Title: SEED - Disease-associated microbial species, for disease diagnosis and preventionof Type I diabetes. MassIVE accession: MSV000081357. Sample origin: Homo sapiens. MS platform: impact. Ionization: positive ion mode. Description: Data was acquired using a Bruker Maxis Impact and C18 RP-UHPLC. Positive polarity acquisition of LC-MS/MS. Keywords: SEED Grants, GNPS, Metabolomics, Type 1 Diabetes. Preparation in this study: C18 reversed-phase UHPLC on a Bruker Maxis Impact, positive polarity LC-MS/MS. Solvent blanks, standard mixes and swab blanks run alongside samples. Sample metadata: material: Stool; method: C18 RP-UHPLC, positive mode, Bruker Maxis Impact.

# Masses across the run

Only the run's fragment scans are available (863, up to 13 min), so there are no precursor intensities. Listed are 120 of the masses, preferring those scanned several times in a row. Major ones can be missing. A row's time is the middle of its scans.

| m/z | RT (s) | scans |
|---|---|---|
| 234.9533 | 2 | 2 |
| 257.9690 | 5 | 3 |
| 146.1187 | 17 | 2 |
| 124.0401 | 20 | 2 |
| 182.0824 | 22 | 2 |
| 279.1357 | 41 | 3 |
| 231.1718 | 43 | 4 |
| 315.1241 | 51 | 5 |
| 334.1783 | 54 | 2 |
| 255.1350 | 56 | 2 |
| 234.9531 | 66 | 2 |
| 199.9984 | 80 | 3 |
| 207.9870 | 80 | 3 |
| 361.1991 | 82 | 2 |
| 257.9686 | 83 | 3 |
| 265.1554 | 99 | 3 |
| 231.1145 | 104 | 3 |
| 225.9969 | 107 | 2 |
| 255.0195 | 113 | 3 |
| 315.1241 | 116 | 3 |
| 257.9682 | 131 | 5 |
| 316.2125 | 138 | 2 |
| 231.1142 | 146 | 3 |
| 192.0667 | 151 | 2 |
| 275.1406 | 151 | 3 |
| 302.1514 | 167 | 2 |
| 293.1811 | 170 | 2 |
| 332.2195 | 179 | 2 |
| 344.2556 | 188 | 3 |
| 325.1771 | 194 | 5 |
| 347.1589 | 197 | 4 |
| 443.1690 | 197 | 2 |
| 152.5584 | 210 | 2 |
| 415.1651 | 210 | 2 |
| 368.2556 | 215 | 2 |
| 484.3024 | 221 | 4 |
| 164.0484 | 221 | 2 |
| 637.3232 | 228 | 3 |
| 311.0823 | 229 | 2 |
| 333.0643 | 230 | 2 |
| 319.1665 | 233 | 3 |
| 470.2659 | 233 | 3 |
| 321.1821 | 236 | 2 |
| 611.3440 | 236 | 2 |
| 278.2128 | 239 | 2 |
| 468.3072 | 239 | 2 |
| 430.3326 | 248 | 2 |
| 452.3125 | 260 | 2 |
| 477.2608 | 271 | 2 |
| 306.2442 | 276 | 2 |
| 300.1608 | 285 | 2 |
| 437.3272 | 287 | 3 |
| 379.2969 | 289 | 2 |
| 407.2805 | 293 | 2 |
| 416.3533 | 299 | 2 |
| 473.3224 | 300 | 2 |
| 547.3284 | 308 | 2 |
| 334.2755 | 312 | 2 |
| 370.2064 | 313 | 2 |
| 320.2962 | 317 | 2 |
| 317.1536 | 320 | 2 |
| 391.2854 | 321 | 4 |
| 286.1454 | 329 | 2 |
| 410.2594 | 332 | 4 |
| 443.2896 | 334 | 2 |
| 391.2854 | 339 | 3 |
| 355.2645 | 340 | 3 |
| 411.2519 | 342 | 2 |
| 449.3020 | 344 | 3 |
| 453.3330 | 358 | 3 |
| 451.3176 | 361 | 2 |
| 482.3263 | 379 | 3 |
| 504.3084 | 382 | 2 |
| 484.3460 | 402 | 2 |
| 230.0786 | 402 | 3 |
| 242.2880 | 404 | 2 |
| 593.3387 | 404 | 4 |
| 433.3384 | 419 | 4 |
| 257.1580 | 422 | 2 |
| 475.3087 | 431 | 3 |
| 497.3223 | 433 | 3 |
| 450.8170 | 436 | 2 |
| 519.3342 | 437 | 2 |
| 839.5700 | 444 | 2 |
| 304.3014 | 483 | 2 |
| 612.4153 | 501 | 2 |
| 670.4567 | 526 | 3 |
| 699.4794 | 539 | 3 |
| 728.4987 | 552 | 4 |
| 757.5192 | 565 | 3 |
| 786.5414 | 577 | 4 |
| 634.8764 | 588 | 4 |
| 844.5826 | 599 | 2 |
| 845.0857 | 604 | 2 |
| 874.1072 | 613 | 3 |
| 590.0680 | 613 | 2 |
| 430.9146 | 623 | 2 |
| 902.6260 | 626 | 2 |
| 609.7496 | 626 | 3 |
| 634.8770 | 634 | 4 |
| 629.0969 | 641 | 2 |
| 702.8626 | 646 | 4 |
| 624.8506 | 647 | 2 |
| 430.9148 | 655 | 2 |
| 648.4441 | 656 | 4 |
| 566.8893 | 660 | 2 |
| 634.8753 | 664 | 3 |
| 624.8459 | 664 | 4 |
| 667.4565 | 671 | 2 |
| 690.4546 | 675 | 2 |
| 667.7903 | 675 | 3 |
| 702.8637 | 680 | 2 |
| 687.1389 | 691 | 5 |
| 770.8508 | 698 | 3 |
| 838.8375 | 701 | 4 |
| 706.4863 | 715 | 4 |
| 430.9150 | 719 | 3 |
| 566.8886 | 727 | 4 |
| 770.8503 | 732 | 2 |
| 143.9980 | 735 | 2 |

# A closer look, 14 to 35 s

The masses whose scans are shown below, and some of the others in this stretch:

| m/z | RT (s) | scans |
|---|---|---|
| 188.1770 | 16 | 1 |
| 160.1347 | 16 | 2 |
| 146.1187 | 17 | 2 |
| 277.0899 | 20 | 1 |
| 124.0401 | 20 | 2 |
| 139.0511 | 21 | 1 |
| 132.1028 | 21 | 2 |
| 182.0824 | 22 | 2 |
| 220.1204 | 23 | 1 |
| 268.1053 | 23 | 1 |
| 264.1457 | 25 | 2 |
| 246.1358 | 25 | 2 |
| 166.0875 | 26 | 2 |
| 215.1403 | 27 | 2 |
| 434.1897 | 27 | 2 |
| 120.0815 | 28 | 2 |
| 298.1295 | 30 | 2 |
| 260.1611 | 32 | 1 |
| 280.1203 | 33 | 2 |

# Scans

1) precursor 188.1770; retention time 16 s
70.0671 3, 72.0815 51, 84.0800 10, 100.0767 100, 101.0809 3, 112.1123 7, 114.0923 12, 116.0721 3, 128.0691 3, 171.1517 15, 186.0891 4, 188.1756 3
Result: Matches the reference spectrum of N1-Acetylspermidine. Formula C9H21N3O, ion [M+H]+, structure C(CN)CCNCCCNC(C)=O. Isomers are not excluded.
Fragment ions:
m/z 72.0815 C4H10N+
m/z 100.0767 C5H10NO+ (loss of C4H12N2)
m/z 112.1123 C7H14N+ (loss of C2H8N2O)
m/z 114.0923 C6H12NO+ (loss of C3H10N2)
m/z 171.1517 C9H19N2O+ (loss of NH3)
m/z 188.1756 C9H22N3O+ (precursor)

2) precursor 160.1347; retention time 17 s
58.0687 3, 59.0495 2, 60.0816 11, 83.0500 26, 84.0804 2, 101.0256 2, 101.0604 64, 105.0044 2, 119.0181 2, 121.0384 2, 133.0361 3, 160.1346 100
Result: The ion is C8H18NO2+. Confidence 1.00.
Fragment ions:
m/z 60.0816 C3H10N+
m/z 83.0500 C5H7O+
m/z 101.0604 C5H9O2+ (loss of C3H9N)
m/z 160.1346 C8H18NO2+ (precursor)

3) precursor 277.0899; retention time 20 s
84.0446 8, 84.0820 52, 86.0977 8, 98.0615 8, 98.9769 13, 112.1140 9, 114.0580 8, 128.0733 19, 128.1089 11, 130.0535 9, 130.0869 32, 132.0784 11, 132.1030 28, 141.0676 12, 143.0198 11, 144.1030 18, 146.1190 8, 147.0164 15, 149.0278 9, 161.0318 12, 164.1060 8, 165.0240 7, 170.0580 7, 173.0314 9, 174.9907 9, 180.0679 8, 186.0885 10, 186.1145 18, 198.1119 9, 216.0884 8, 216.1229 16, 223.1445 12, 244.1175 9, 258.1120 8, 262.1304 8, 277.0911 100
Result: By mass alone: 86.0977 C5H12N+, 84.0820 C5H10N+, 84.0446 C4H6NO+. Possible markers: 86.0977 (leucine or isoleucine immonium), 84.0820 (lysine or pipecolate immonium), 84.0446 (glutamate or glutamine fragment).

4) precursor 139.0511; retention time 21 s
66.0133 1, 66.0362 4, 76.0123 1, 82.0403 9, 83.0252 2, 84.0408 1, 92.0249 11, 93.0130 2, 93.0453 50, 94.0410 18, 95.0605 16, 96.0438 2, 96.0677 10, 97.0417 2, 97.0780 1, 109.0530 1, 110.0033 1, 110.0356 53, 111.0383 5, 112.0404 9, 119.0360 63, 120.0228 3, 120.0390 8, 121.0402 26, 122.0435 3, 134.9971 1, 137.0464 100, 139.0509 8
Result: [M+H]+ of C6H6N2O2, probably Urocanic acid, O=C(O)C=Cc1cnc[nH]1.

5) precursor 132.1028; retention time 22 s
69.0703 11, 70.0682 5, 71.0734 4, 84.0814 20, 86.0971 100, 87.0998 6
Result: [M+H]+ of C6H13NO2; a weak lead is Leucine, CC(C)CC(N)C(=O)O or something close to it. Confidence 0.62. Class: Carboxylic acids and derivatives.
Fragment ions:
m/z 69.0703 C5H9+ (loss of CH5NO2)
m/z 84.0814 C5H10N+ (loss of CH4O2)
m/z 86.0971 C5H12N+ (loss of CH2O2)

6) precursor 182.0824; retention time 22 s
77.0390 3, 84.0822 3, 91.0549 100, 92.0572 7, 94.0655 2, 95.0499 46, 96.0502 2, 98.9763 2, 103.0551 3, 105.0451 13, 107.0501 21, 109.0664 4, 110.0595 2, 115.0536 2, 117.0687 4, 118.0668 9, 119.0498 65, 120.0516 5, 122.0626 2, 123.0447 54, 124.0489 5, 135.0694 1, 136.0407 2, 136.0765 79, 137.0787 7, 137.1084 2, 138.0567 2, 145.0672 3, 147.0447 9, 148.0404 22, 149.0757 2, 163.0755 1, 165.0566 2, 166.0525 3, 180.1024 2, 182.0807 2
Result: Tyrosine, C9H11NO3, [M+H]+, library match (level 2). SMILES NC(Cc1ccc(O)cc1)C(=O)O.
Fragment ions:
m/z 77.0390 C6H5+ phenyl
m/z 91.0549 C7H7+ benzyl/tropylium
m/z 95.0499 C6H7O+ (loss of C3H5NO2)
m/z 103.0551 C8H7+ (loss of CH5NO3)
m/z 107.0501 C7H7O+ hydroxybenzyl
m/z 109.0664 C7H9O+ (loss of C2H3NO2)
m/z 118.0668 C8H8N+ (loss of CH2O2 + H2O)
m/z 119.0498 C8H7O+ (loss of CH5NO2)
m/z 123.0447 C7H7O2+ (loss of C2H5NO)
m/z 136.0765 C8H10NO+ tyrosine immonium
m/z 147.0447 C9H7O2+ (loss of H2O + NH3)
m/z 165.0566 C9H9O3+ (loss of NH3)
m/z 182.0807 C9H12NO3+ (precursor)

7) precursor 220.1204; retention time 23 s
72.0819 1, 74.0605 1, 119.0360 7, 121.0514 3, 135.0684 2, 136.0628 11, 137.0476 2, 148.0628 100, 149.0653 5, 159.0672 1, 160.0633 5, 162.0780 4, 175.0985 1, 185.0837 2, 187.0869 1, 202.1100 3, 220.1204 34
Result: [M+H]+ of C10H13N5O; best candidate, uncertain: Zeatin, CC(=CCNc1nc[nH]c2ncnc1-2)CO. Confidence 0.58. Class: Imidazopyrimidines.
Possible structures for C10H13N5O [M+H]+ (probability):
Zeatin, CC(=CCNc1nc[nH]c2ncnc1-2)CO, p=0.58
3-ethyl-1-(7H-purin-6-yl)azetidin-3-ol, CCC1(O)CN(c2ncnc3nc[nH]c23)C1, p=0.09
other, p=0.33
Fragment ions:
m/z 119.0360 C5H3N4+
m/z 136.0628 C5H6N5+ (loss of C5H8O)
m/z 148.0628 C6H6N5+ (loss of C4H8O)
m/z 160.0633 C7H6N5+ (loss of C3H8O)
m/z 162.0780 C7H8N5+ (loss of C3H6O)
m/z 220.1204 C10H14N5O+ (precursor)

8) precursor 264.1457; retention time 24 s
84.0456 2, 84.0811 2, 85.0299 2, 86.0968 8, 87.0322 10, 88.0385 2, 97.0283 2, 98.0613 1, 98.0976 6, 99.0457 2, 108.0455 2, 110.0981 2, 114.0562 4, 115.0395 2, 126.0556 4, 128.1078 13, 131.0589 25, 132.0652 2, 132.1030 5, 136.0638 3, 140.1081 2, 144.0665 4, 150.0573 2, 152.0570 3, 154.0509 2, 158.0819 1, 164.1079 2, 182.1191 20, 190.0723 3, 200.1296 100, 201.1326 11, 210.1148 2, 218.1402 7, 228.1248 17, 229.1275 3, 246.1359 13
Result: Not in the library, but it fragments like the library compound (CC(C)(C)C(N)C(=O)OCC(=O)C(O)C(O)C(O)CO) offset by -30.0106 = -CH2O. 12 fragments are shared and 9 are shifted. So [M+H]+ of C11H21NO6. The link is tentative.
Fragment ions:
m/z 84.0811 C5H10N+
m/z 85.0299 C4H5O2+
m/z 86.0968 C5H12N+
m/z 97.0283 C5H5O2+
m/z 98.0976 C6H12N+
m/z 126.0556 C6H8NO2+
m/z 128.1078 C7H14NO+
m/z 132.1030 C6H14NO2+
m/z 140.1081 C8H14NO+
m/z 164.1079 C10H14NO+
m/z 182.1191 C10H16NO2+
m/z 200.1296 C10H18NO3+ (loss of CH2O2 + H2O)
m/z 210.1148 C11H16NO3+ (loss of 3 H2O)
m/z 218.1402 C10H20NO4+ (loss of CH2O2)
m/z 228.1248 C11H18NO4+ (loss of 2 H2O)
m/z 246.1359 C11H20NO5+ (loss of H2O)

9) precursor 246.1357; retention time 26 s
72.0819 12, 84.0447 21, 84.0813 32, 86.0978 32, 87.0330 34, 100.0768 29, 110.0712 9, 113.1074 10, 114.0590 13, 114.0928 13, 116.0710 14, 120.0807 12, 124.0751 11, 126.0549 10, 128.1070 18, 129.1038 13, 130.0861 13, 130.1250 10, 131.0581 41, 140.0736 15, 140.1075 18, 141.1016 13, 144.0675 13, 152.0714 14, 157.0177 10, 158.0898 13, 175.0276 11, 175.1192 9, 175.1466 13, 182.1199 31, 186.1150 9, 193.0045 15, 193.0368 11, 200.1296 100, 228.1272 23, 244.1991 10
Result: Appears at about the same time as scan 8, and the two masses fit one molecule, C11H21NO6, as [M+H]+ there and [M+H-H2O]+ here. The ion is then C11H20NO5+.
Fragment ions:
m/z 72.0819 C4H10N+
m/z 84.0447 C4H6NO+
m/z 84.0813 C5H10N+
m/z 86.0978 C5H12N+
m/z 100.0768 C5H10NO+
m/z 114.0928 C6H12NO+
m/z 116.0710 C5H10NO2+
m/z 120.0807 C8H10N+
m/z 126.0549 C6H8NO2+
m/z 128.1070 C7H14NO+
m/z 130.0861 C6H12NO2+
m/z 140.1075 C8H14NO+
m/z 144.0675 C6H10NO3+
m/z 152.0714 C8H10NO2+
m/z 182.1199 C10H16NO2+ (loss of CH2O2 + H2O)
m/z 186.1150 C9H16NO3+ (loss of C2H4O2)
m/z 200.1296 C10H18NO3+ (loss of CH2O2)

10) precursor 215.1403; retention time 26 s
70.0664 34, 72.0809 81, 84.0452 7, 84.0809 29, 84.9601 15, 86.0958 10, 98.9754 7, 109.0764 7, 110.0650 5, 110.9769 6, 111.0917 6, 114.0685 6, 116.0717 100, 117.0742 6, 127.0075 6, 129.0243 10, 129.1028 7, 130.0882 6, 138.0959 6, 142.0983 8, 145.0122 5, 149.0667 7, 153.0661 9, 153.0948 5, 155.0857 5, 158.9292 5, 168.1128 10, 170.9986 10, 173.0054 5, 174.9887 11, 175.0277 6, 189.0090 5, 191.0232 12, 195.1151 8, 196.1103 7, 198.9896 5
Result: C10H19N2O3+; most likely C10H18N2O3 as [M+H]+. No structure assigned. Confidence 0.87. Class: Carboxylic acids and derivatives.
Possible structures for C10H18N2O3 [M+H]+ (probability):
Valylproline, CC(C)C(N)C(=O)N1CCCC1C(=O)O, p=0.15
other, p=0.85
Fragment ions:
m/z 70.0664 C4H8N+
m/z 72.0809 C4H10N+
m/z 84.0452 C4H6NO+
m/z 84.0809 C5H10N+
m/z 86.0958 C5H12N+
m/z 109.0764 C6H9N2+
m/z 111.0917 C6H11N2+
m/z 116.0717 C5H10NO2+ (loss of C5H9NO)
m/z 129.1028 C6H13N2O+ (loss of C4H6O2)
m/z 130.0882 C6H12NO2+ (loss of C4H7NO)
m/z 153.0661 C7H9N2O2+

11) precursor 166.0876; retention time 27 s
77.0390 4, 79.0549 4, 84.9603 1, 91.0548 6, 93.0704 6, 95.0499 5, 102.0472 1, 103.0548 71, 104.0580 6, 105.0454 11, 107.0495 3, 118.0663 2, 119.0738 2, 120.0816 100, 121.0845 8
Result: Level 2: Phenylalanine | C9H11NO2 | [M+H]+ | NC(Cc1ccccc1)C(=O)O. (Organic acids and derivatives / Carboxylic acids and derivatives).
Fragment ions:
m/z 79.0549 C6H7+ (loss of C3H5NO2)
m/z 91.0548 C7H7+ benzyl/tropylium
m/z 93.0704 C7H9+ (loss of C2H3NO2)
m/z 95.0499 C6H7O+ (loss of C3H5NO)
m/z 103.0548 C8H7+ (loss of CH5NO2)
m/z 118.0663 C8H8N+ (loss of CH4O2)
m/z 120.0816 C8H10N+ phenylalanine immonium

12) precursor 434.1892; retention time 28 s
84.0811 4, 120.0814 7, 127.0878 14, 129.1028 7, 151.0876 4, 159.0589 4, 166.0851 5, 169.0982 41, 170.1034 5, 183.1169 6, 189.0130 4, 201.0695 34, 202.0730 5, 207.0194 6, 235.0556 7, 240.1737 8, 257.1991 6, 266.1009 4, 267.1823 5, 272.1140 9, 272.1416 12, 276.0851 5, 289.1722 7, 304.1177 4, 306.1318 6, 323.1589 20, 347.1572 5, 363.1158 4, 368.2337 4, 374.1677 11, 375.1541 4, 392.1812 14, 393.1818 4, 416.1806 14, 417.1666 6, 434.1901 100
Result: C17H32N5O4S2+; most likely C17H31N5O4S2 as [M+H]+. No structure assigned. A better scan would help confirm this. Confidence 0.81.
Fragment ions:
m/z 84.0811 C5H10N+
m/z 120.0814 C8H10N+
m/z 127.0878 C6H11N2O+
m/z 129.1028 C6H13N2O+
m/z 151.0876 C8H11N2O+
m/z 159.0589 C6H11N2OS+
m/z 166.0851 C7H10N4O+•
m/z 169.0982 C8H13N2O2+
m/z 183.1169 C14H15+
m/z 235.0556 C11H11N2O2S+
m/z 257.1991 C12H25N4O2+
m/z 266.1009 C9H20N3O2S2+
m/z 267.1823 C13H23N4O2+
m/z 276.0851 C10H18N3O2S2+
m/z 289.1722 C12H25N4O2S+
m/z 304.1177 C12H22N3O2S2+
m/z 306.1318 C12H24N3O2S2+
m/z 323.1589 C12H27N4O2S2+
m/z 363.1158 C13H23N4O4S2+ (loss of C4H9N)
m/z 368.2337 C17H30N5O4+ (loss of H2S2)
m/z 374.1677 C15H28N5O2S2+ (loss of C2H4O2)
m/z 375.1541 C15H27N4O3S2+ (loss of C2H5NO)
m/z 392.1812 C15H30N5O3S2+ (loss of C2H2O)
m/z 416.1806 C17H30N5O3S2+ (loss of H2O)
m/z 417.1666 C17H29N4O4S2+ (loss of NH3)
m/z 434.1901 C17H32N5O4S2+ (precursor)

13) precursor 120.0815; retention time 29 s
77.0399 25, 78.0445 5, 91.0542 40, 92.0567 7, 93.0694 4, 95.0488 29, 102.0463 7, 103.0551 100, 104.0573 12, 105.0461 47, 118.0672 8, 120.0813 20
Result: The ion is C8H10N+. Possibly formed in the source. Confidence 1.00.
Fragment ions:
m/z 77.0399 C6H5+ (loss of C2H5N)
m/z 91.0542 C7H7+ (loss of CH3N)
m/z 103.0551 C8H7+ (loss of NH3)
m/z 120.0813 C8H10N+ (precursor)

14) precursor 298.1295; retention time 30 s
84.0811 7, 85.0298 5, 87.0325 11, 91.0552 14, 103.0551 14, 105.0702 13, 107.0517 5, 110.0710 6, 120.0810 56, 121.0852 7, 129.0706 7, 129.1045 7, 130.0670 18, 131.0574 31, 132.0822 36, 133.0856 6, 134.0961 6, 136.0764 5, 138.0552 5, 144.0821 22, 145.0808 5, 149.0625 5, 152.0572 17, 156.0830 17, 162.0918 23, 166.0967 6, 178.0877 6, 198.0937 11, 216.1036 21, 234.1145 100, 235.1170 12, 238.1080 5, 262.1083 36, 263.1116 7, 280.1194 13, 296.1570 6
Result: C14H20NO6+; most likely C14H19NO6 as [M+H]+. No structure assigned. Confidence 0.97. Class: Carboxylic acids and derivatives.
Possible structures for C14H19NO6 [M+H]+ (probability):
O=C(O)C(Cc1ccccc1)NCC1(O)OCC(O)C1O, p=0.28
O=CC(NC(Cc1ccccc1)C(=O)O)C(O)C(O)CO (in silico), p=0.05
O=C(O)C(Cc1ccccc1)N=CC(O)C(O)C(O)CO (in silico), p=0.03
other, p=0.64
Fragment ions:
m/z 84.0811 C5H10N+
m/z 85.0298 C4H5O2+
m/z 91.0552 C7H7+
m/z 103.0551 C8H7+
m/z 105.0702 C8H9+
m/z 120.0810 C8H10N+
m/z 129.0706 C10H9+
m/z 130.0670 C9H8N+
m/z 132.0822 C9H10N+
m/z 134.0961 C9H12N+
m/z 136.0764 C8H10NO+
m/z 138.0552 C7H8NO2+
m/z 144.0821 C10H10N+
m/z 152.0572 C4H10NO5+
m/z 156.0830 C11H10N+
m/z 162.0918 C10H12NO+
m/z 178.0877 C10H12NO2+
m/z 198.0937 C13H12NO+
m/z 216.1036 C13H14NO2+
m/z 234.1145 C13H16NO3+ (loss of CH2O2 + H2O)
m/z 238.1080 C12H16NO4+ (loss of C2H4O2)
m/z 262.1083 C14H16NO4+ (loss of 2 H2O)
m/z 280.1194 C14H18NO5+ (loss of H2O)

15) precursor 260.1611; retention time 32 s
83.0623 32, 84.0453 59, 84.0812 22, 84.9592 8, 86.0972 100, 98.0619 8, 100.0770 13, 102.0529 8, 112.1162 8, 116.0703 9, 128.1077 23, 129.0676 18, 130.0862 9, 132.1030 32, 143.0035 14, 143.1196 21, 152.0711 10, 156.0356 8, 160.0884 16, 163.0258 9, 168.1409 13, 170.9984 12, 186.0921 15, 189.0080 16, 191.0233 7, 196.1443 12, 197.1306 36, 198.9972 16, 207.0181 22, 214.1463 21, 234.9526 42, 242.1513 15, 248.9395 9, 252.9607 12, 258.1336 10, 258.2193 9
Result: C11H22N3O4+; most likely C11H21N3O4 as [M+H]+. No structure assigned. Confidence 0.98.
Possible structures for C11H21N3O4 [M+H]+ (probability):
Gln-Ile, CCC(C)C(NC(=O)C(N)CCC(N)=O)C(=O)O, p=0.06
Gln-Leu, CC(C)CC(NC(=O)C(N)CCC(N)=O)C(=O)O, p=0.05
other, p=0.89
Fragment ions:
m/z 84.0453 C4H6NO+
m/z 84.0812 C5H10N+
m/z 86.0972 C5H12N+
m/z 98.0619 C5H8NO+
m/z 100.0770 C5H10NO+
m/z 116.0703 C5H10NO2+
m/z 128.1077 C7H14NO+
m/z 129.0676 C5H9N2O2+
m/z 130.0862 C6H12NO2+
m/z 132.1030 C6H14NO2+
m/z 143.1196 C7H15N2O+
m/z 152.0711 C8H10NO2+
m/z 160.0884 C9H10N3+
m/z 196.1443 C10H18N3O+ (loss of CH2O2 + H2O)
m/z 197.1306 C10H17N2O2+ (loss of CH5NO2)
m/z 242.1513 C11H20N3O3+ (loss of H2O)

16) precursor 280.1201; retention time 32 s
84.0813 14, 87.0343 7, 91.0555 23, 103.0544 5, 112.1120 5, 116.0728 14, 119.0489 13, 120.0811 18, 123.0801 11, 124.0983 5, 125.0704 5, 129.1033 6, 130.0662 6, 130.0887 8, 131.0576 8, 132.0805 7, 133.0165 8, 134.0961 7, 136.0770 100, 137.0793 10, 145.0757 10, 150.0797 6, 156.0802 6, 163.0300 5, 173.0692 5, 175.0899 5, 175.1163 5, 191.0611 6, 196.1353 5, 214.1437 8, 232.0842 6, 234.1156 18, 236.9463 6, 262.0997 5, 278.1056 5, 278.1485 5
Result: Appears at about the same time as scan 14, and the two masses fit one molecule, C14H19NO6, as [M+H]+ there and [M+H-H2O]+ here. So this ion is probably C14H18NO5+.
Fragment ions:
m/z 84.0813 C5H10N+
m/z 91.0555 C7H7+
m/z 103.0544 C8H7+
m/z 112.1120 C7H14N+
m/z 119.0489 C8H7O+
m/z 120.0811 C8H10N+
m/z 123.0801 C8H11O+
m/z 130.0662 C9H8N+
m/z 132.0805 C9H10N+
m/z 136.0770 C8H10NO+
m/z 196.1353 C11H18NO2+ (loss of C3O3)
m/z 234.1156 C13H16NO3+ (loss of CH2O2)

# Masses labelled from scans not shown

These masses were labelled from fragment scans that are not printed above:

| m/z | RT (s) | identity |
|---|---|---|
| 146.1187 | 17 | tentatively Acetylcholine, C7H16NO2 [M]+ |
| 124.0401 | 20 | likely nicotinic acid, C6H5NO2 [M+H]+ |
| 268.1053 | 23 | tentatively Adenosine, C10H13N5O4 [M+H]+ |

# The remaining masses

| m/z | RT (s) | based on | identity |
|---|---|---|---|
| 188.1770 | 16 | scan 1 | putatively N1-Acetylspermidine, C9H21N3O [M+H]+ |
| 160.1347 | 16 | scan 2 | C8H18NO2+ |
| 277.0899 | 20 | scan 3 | unlabelled |
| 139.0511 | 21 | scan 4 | likely Urocanic acid, C6H6N2O2 [M+H]+ |
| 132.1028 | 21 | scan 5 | tentatively Leucine or an isomer, C6H13NO2 [M+H]+ |
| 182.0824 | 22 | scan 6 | putatively Tyrosine, C9H11NO3 [M+H]+ |
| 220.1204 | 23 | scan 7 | tentatively Zeatin, C10H13N5O [M+H]+ |
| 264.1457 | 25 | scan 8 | probably C11H21NO6 [M+H]+ |
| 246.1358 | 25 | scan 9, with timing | probably [M+H-H2O]+ of the molecule that gives 264.1457 (C11H21NO6) |
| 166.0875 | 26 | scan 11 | putatively Phenylalanine, C9H11NO2 [M+H]+ |
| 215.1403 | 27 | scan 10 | probably C10H18N2O3 [M+H]+ |
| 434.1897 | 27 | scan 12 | probably C17H31N5O4S2 [M+H]+ |
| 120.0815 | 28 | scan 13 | C8H10N+ |
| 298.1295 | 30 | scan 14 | probably C14H19NO6 [M+H]+ |
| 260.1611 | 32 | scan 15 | probably C11H21N3O4 [M+H]+ |
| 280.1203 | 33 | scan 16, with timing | probably [M+H-H2O]+ of the molecule that gives 298.1295 (C14H19NO6) |

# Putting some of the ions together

- At 25 s, 2 masses probably come from one molecule, C11H21NO6: 264.1457 [M+H]+ and 246.1358 [M+H-H2O]+.
- At 30 s, 2 masses probably come from one molecule, C14H19NO6: 298.1295 [M+H]+ and 280.1203 [M+H-H2O]+.